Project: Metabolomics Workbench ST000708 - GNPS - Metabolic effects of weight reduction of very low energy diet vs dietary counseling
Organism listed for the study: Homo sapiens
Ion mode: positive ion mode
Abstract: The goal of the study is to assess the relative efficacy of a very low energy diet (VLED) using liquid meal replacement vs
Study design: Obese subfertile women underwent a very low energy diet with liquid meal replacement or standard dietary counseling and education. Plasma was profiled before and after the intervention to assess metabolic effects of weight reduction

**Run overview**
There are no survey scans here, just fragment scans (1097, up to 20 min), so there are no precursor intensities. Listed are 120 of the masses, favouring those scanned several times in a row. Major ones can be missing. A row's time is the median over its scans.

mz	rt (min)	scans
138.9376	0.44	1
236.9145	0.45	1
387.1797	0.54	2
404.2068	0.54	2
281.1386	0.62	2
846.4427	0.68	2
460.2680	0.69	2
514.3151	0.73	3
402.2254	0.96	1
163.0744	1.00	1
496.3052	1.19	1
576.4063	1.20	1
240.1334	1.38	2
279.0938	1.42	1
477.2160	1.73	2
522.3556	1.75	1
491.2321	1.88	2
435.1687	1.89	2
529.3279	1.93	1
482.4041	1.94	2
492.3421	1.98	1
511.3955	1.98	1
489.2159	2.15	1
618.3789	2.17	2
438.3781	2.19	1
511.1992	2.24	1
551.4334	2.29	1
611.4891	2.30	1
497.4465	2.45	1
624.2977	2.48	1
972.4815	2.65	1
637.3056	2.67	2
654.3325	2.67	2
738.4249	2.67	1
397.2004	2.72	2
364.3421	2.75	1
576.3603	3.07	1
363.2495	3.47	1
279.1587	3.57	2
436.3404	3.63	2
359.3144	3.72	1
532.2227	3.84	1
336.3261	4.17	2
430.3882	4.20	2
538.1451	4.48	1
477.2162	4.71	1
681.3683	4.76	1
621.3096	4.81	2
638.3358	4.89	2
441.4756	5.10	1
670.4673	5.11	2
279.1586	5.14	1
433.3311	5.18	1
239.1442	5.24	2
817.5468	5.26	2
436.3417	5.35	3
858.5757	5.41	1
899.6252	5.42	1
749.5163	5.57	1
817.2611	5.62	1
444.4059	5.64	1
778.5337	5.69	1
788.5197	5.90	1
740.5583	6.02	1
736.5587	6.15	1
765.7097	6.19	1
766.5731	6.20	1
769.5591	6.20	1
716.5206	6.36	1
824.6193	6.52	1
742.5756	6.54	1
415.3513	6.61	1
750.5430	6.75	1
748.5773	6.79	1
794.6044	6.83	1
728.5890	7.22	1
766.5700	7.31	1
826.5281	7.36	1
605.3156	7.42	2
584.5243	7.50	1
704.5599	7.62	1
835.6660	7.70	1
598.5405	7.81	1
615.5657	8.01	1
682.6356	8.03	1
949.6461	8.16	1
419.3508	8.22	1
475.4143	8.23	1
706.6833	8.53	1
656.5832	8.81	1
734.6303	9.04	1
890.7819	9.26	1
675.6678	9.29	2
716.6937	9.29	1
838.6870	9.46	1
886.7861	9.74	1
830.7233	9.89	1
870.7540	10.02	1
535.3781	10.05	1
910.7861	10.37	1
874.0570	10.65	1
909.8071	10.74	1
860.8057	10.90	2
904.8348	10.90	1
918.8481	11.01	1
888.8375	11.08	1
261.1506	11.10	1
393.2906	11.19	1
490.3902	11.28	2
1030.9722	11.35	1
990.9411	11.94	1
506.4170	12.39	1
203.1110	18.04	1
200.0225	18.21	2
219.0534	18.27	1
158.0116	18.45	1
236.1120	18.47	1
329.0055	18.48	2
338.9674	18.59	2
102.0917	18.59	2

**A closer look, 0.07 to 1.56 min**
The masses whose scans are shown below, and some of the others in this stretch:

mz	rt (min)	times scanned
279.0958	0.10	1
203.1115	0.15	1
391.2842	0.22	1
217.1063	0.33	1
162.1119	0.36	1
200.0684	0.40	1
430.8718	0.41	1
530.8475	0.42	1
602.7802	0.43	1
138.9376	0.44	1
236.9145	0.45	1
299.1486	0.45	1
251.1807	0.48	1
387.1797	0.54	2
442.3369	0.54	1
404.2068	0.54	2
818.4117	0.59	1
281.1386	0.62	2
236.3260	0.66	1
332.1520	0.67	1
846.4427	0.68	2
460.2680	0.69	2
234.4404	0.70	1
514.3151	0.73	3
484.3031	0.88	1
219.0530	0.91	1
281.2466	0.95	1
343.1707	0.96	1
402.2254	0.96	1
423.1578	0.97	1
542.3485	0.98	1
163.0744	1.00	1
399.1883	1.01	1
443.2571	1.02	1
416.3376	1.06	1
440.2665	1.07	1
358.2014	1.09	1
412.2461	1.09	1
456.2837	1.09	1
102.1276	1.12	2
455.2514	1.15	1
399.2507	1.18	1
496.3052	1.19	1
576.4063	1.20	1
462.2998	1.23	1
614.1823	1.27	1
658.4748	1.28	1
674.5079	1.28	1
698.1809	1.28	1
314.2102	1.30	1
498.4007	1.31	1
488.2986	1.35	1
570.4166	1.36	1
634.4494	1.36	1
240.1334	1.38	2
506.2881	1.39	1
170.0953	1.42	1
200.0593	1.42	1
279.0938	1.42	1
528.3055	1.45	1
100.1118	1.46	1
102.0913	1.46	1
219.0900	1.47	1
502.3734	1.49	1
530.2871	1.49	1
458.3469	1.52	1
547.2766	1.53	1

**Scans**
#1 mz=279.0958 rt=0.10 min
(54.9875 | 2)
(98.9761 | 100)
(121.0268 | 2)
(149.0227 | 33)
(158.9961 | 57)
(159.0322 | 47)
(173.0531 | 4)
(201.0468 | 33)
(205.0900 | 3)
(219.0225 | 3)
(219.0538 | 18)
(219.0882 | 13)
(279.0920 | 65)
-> The ion is C18H16OP+. Some main peaks are unassigned, so the spectrum may be mixed.

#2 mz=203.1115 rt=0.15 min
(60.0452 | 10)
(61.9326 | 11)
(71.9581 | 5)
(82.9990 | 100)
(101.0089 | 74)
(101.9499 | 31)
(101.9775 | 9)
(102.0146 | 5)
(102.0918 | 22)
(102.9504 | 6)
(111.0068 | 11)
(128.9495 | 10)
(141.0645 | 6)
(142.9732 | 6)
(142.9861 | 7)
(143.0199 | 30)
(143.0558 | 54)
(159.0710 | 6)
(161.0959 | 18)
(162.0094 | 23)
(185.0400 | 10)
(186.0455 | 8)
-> By mass alone: 60.0452 C2H6NO+.

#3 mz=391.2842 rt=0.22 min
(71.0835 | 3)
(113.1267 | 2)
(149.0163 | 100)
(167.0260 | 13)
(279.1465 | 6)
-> Best ion formula, uncertain: C24H39O4+. Some main peaks are unassigned, so the spectrum may be mixed.

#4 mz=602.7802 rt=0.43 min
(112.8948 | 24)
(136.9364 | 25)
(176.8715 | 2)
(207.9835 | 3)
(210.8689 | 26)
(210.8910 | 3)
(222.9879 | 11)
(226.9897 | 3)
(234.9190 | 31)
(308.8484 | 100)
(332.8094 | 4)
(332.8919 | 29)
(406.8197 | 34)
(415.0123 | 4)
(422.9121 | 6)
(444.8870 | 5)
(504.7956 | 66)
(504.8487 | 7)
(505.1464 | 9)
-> Likely inorganic or metal-containing ion.

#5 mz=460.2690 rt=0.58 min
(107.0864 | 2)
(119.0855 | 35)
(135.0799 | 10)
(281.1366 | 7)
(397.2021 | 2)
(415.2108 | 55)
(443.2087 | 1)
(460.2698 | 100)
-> Best ion formula, uncertain: C26H38NO6+.
Peak assignments: 119.0855 = C9H11+; 135.0799 = C9H11O+; 281.1366 = C15H21O5+; 415.2108 = C24H31O6+; 460.2698 = precursor

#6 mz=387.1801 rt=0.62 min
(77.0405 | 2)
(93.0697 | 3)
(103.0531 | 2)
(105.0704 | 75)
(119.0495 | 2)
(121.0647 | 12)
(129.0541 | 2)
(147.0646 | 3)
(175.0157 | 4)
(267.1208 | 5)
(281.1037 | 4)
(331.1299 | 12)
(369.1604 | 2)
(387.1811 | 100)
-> Tentatively Cc1ccc(C2OC3COC(c4ccc(C)cc4)OC3C(C(O)CO)O2)cc1 (C22H26O6, [M+H]+).
Possible structures for C22H26O6 [M+H]+ (probability): Cc1ccc(C2OC3COC(c4ccc(C)cc4)OC3C(C(O)CO)O2)cc1 (50%); Cc1ccc(C2OCC(C(O)C(O)C3COC(c4ccc(C)cc4)O3)O2)cc1 (5%); something else (45%)
Peak assignments: 105.0704 = C8H9+; 121.0647 = C8H9O+; 147.0646 = C6H11O4+; 267.1208 = C14H19O5+; 387.1811 = precursor

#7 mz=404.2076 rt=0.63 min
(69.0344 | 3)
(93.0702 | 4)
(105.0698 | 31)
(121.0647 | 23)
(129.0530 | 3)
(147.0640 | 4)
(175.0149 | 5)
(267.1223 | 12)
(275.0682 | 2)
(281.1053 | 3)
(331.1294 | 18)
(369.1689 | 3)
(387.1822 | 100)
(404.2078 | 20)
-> Elutes with scan 6, and the two masses fit one molecule, C22H26O6, as [M+H]+ there and [M+NH4]+ here. So this ion is probably C22H30NO6+.

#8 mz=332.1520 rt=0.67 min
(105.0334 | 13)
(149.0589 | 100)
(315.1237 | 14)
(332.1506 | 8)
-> Likely Diethylene glycol dibenzoate, O=C(OCCOCCOC(=O)c1ccccc1)c1ccccc1 (C18H18O5, [M+NH4]+). Class: Benzene and substituted derivatives.
Possible structures for C18H18O5 [M+NH4]+ (probability): Diethylene glycol dibenzoate, O=C(OCCOCCOC(=O)c1ccccc1)c1ccccc1 (87%); something else (13%)
Peak assignments: 105.0334 = C7H5O+ benzoyl; 149.0589 = C9H9O2+; 315.1237 = C18H19O5+; 332.1506 = precursor

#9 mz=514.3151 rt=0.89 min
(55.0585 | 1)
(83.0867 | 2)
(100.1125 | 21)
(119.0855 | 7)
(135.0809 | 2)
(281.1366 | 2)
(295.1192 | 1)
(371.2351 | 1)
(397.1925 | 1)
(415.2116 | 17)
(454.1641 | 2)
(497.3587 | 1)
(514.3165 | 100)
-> By mass alone: 135.0809 C9H11O+, 119.0855 C9H11+, 100.1125 C6H14N+. Formula candidates: C30H44NO6+ 0.26.

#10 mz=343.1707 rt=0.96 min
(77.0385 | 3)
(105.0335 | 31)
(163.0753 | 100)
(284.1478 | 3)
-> Formula candidates: C24H23O2+ 0.28; C12H27N2O9+ 0.15.

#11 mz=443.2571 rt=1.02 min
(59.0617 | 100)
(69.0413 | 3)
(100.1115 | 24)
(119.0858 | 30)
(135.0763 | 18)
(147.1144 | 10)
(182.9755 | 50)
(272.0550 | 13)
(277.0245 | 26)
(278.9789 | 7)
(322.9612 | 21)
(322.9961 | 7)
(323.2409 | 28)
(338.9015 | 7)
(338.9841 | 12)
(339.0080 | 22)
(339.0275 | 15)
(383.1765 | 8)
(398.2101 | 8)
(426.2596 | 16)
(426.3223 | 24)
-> By mass alone: 119.0858 C9H11+, 100.1115 C6H14N+.

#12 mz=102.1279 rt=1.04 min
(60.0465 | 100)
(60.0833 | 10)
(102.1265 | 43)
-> Best ion formula, uncertain: C6H16N+.

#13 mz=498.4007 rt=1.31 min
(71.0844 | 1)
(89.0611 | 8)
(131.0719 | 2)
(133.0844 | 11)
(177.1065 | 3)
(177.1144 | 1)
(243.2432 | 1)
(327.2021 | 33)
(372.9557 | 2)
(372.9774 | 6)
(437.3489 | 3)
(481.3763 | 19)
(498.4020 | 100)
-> Ion C25H56NO8+, likely [M+NH4]+ of C25H52O8; structure open.

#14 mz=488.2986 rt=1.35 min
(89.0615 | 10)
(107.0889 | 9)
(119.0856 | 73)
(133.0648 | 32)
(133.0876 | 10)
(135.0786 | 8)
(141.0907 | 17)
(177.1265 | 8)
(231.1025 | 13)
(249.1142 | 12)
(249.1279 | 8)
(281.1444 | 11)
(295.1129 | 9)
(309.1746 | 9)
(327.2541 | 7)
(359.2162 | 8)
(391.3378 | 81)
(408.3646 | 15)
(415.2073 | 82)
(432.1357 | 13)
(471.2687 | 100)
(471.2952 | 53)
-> Losses from the precursor: NH3 to 471.2687. By mass alone: 119.0856 C9H11+.

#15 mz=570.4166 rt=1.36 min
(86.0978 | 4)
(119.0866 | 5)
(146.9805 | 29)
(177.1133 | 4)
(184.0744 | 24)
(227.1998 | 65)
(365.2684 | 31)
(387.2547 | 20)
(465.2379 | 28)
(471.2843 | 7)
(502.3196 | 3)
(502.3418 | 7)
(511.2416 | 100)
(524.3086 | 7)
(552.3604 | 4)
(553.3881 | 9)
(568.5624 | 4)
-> Best ion formula, uncertain: C28H60NO10+.

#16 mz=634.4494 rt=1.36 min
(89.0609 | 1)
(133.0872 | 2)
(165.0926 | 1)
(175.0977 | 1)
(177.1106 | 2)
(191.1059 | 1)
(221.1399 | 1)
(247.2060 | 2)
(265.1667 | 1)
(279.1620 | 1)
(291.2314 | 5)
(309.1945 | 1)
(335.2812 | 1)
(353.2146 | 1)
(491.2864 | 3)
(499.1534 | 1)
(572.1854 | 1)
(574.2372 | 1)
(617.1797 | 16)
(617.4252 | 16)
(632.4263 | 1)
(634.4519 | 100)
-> The ion is C33H64NO10+. Class: Phenol ethers.
Peak assignments: 177.1106 = C8H17O4+; 191.1059 = C12H15O2+; 247.2060 = C17H27O+; 291.2314 = C19H31O2+; 353.2146 = C16H33O8+; 491.2864 = C24H43O10+; 617.4252 = C33H61O10+; 634.4519 = precursor

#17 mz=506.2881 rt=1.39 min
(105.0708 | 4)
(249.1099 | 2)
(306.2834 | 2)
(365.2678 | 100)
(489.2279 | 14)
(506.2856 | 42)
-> Best ion formula, uncertain: C24H45NO8P+. Class: Glycerophospholipids.
Peak assignments: 365.2678 = C22H37O4+; 506.2856 = precursor

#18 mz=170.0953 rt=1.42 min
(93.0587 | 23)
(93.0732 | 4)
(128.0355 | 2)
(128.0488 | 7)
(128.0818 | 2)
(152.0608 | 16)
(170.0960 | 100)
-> Losses from the precursor: C3H6 to 128.0488. By mass alone: 128.0488 C9H6N+.

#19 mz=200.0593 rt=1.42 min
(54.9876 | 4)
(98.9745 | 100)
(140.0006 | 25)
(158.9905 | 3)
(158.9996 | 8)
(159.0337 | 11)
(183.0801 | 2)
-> Probably not a sample metabolite as such: calcium adduct ion, CaC7H14NO3+.

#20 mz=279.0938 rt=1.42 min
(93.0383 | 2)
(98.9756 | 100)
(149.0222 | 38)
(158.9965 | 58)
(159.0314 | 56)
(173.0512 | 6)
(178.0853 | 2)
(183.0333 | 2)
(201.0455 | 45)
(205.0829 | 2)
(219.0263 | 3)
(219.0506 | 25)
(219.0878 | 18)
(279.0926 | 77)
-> The ion is C18H16OP+. Some main peaks are unassigned, so the spectrum may be mixed.

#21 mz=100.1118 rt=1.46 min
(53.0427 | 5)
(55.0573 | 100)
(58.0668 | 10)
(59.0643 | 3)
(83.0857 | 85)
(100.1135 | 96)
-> Losses from the precursor: NH3 to 83.0857. By mass alone: 83.0857 C6H11+.

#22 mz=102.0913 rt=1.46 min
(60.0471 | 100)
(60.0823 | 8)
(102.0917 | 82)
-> Best ion formula, uncertain: C5H12NO+.

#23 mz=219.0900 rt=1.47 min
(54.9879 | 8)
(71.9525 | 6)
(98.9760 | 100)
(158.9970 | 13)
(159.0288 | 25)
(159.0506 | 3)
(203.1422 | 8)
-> Likely metal adduct ion.

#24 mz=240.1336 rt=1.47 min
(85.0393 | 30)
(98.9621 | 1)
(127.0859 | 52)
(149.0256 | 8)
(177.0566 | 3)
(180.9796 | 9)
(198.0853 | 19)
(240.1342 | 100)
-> Losses from the precursor: C3H6 to 198.0853. By mass alone: 85.0393 C3H5N2O+.

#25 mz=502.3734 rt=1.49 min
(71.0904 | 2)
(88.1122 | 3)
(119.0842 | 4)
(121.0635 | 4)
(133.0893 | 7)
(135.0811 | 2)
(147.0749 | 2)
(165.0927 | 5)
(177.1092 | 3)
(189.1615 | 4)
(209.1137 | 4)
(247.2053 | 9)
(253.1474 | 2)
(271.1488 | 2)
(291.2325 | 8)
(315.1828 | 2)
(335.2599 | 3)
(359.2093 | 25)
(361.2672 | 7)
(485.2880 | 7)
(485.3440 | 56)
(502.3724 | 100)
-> Losses from the precursor: NH3 to 485.3440.

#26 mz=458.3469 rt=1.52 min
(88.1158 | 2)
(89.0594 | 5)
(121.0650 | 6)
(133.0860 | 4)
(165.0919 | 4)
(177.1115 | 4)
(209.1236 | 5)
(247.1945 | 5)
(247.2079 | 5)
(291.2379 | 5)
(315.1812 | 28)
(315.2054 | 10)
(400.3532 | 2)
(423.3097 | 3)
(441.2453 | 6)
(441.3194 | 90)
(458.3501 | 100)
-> Losses from the precursor: NH3 to 441.3194. Formula candidates: C25H48NO6+ 0.80. Top candidate: [M+NH4]+ of C25H44O6. Assuming C25H48NO6+: fragment formulas: 441.3194 C25H45O6+, 315.1812 C16H27O6+, 121.0650 C8H9O+.

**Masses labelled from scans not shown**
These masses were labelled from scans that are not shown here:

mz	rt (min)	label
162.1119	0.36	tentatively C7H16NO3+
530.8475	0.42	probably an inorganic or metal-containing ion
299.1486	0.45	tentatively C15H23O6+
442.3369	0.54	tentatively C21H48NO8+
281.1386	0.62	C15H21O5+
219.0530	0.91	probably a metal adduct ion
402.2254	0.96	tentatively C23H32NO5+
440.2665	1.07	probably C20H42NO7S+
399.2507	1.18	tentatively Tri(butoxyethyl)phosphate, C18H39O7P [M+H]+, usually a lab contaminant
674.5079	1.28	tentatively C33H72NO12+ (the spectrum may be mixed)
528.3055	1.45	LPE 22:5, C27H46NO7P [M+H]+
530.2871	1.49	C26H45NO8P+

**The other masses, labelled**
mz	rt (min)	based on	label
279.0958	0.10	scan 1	probably C18H16OP+ (the spectrum may be mixed)
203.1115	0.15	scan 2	unknown
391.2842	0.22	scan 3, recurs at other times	tentatively C24H39O4+ (the spectrum may be mixed) (perhaps background, or a peak's tail)
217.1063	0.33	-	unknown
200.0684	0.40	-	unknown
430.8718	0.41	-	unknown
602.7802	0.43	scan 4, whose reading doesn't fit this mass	unknown
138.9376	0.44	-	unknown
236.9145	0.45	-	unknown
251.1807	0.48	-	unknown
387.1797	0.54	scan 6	tentatively Cc1ccc(C2OC3COC(c4ccc(C)cc4)OC3C(C(O)CO)O2)cc1, C22H26O6 [M+H]+
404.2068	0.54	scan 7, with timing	probably [M+NH4]+ of the molecule that gives 387.1797 (C22H26O6)
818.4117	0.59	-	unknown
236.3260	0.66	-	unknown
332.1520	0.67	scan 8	likely Diethylene glycol dibenzoate, C18H18O5 [M+NH4]+, usually a lab contaminant
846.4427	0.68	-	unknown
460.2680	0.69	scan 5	tentatively C26H38NO6+
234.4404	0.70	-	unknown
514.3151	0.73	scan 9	unknown
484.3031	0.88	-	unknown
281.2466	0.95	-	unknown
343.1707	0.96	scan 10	unknown
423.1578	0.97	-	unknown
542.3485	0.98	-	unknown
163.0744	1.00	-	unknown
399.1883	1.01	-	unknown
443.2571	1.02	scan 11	unknown
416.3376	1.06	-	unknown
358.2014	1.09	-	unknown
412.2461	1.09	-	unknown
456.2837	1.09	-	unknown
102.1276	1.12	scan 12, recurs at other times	tentatively C6H16N+ (perhaps background, or a peak's tail)
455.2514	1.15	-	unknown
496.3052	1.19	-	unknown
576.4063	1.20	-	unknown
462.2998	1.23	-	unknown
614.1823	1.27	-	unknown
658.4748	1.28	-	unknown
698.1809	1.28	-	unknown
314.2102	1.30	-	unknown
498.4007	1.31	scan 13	probably C25H52O8 [M+NH4]+
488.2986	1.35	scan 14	unknown
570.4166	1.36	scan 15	tentatively C28H60NO10+
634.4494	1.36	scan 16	C33H64NO10+
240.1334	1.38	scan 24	unknown
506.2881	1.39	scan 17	tentatively C24H45NO8P+
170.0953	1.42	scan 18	unknown
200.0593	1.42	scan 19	probably a calcium adduct ion
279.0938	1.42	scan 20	probably C18H16OP+ (the spectrum may be mixed)
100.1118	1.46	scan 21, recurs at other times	unknown (perhaps background, or a peak's tail)
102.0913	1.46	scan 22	tentatively C5H12NO+
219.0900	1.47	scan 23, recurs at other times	probably a metal adduct ion (perhaps background, or a peak's tail)
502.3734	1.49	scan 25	unknown
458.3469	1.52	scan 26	unknown
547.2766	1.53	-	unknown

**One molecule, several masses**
- At 0.54 min, 2 masses probably come from one molecule, tentatively Cc1ccc(C2OC3COC(c4ccc(C)cc4)OC3C(C(O)CO)O2)cc1 (C22H26O6): 387.1797 [M+H]+ and 404.2068 [M+NH4]+.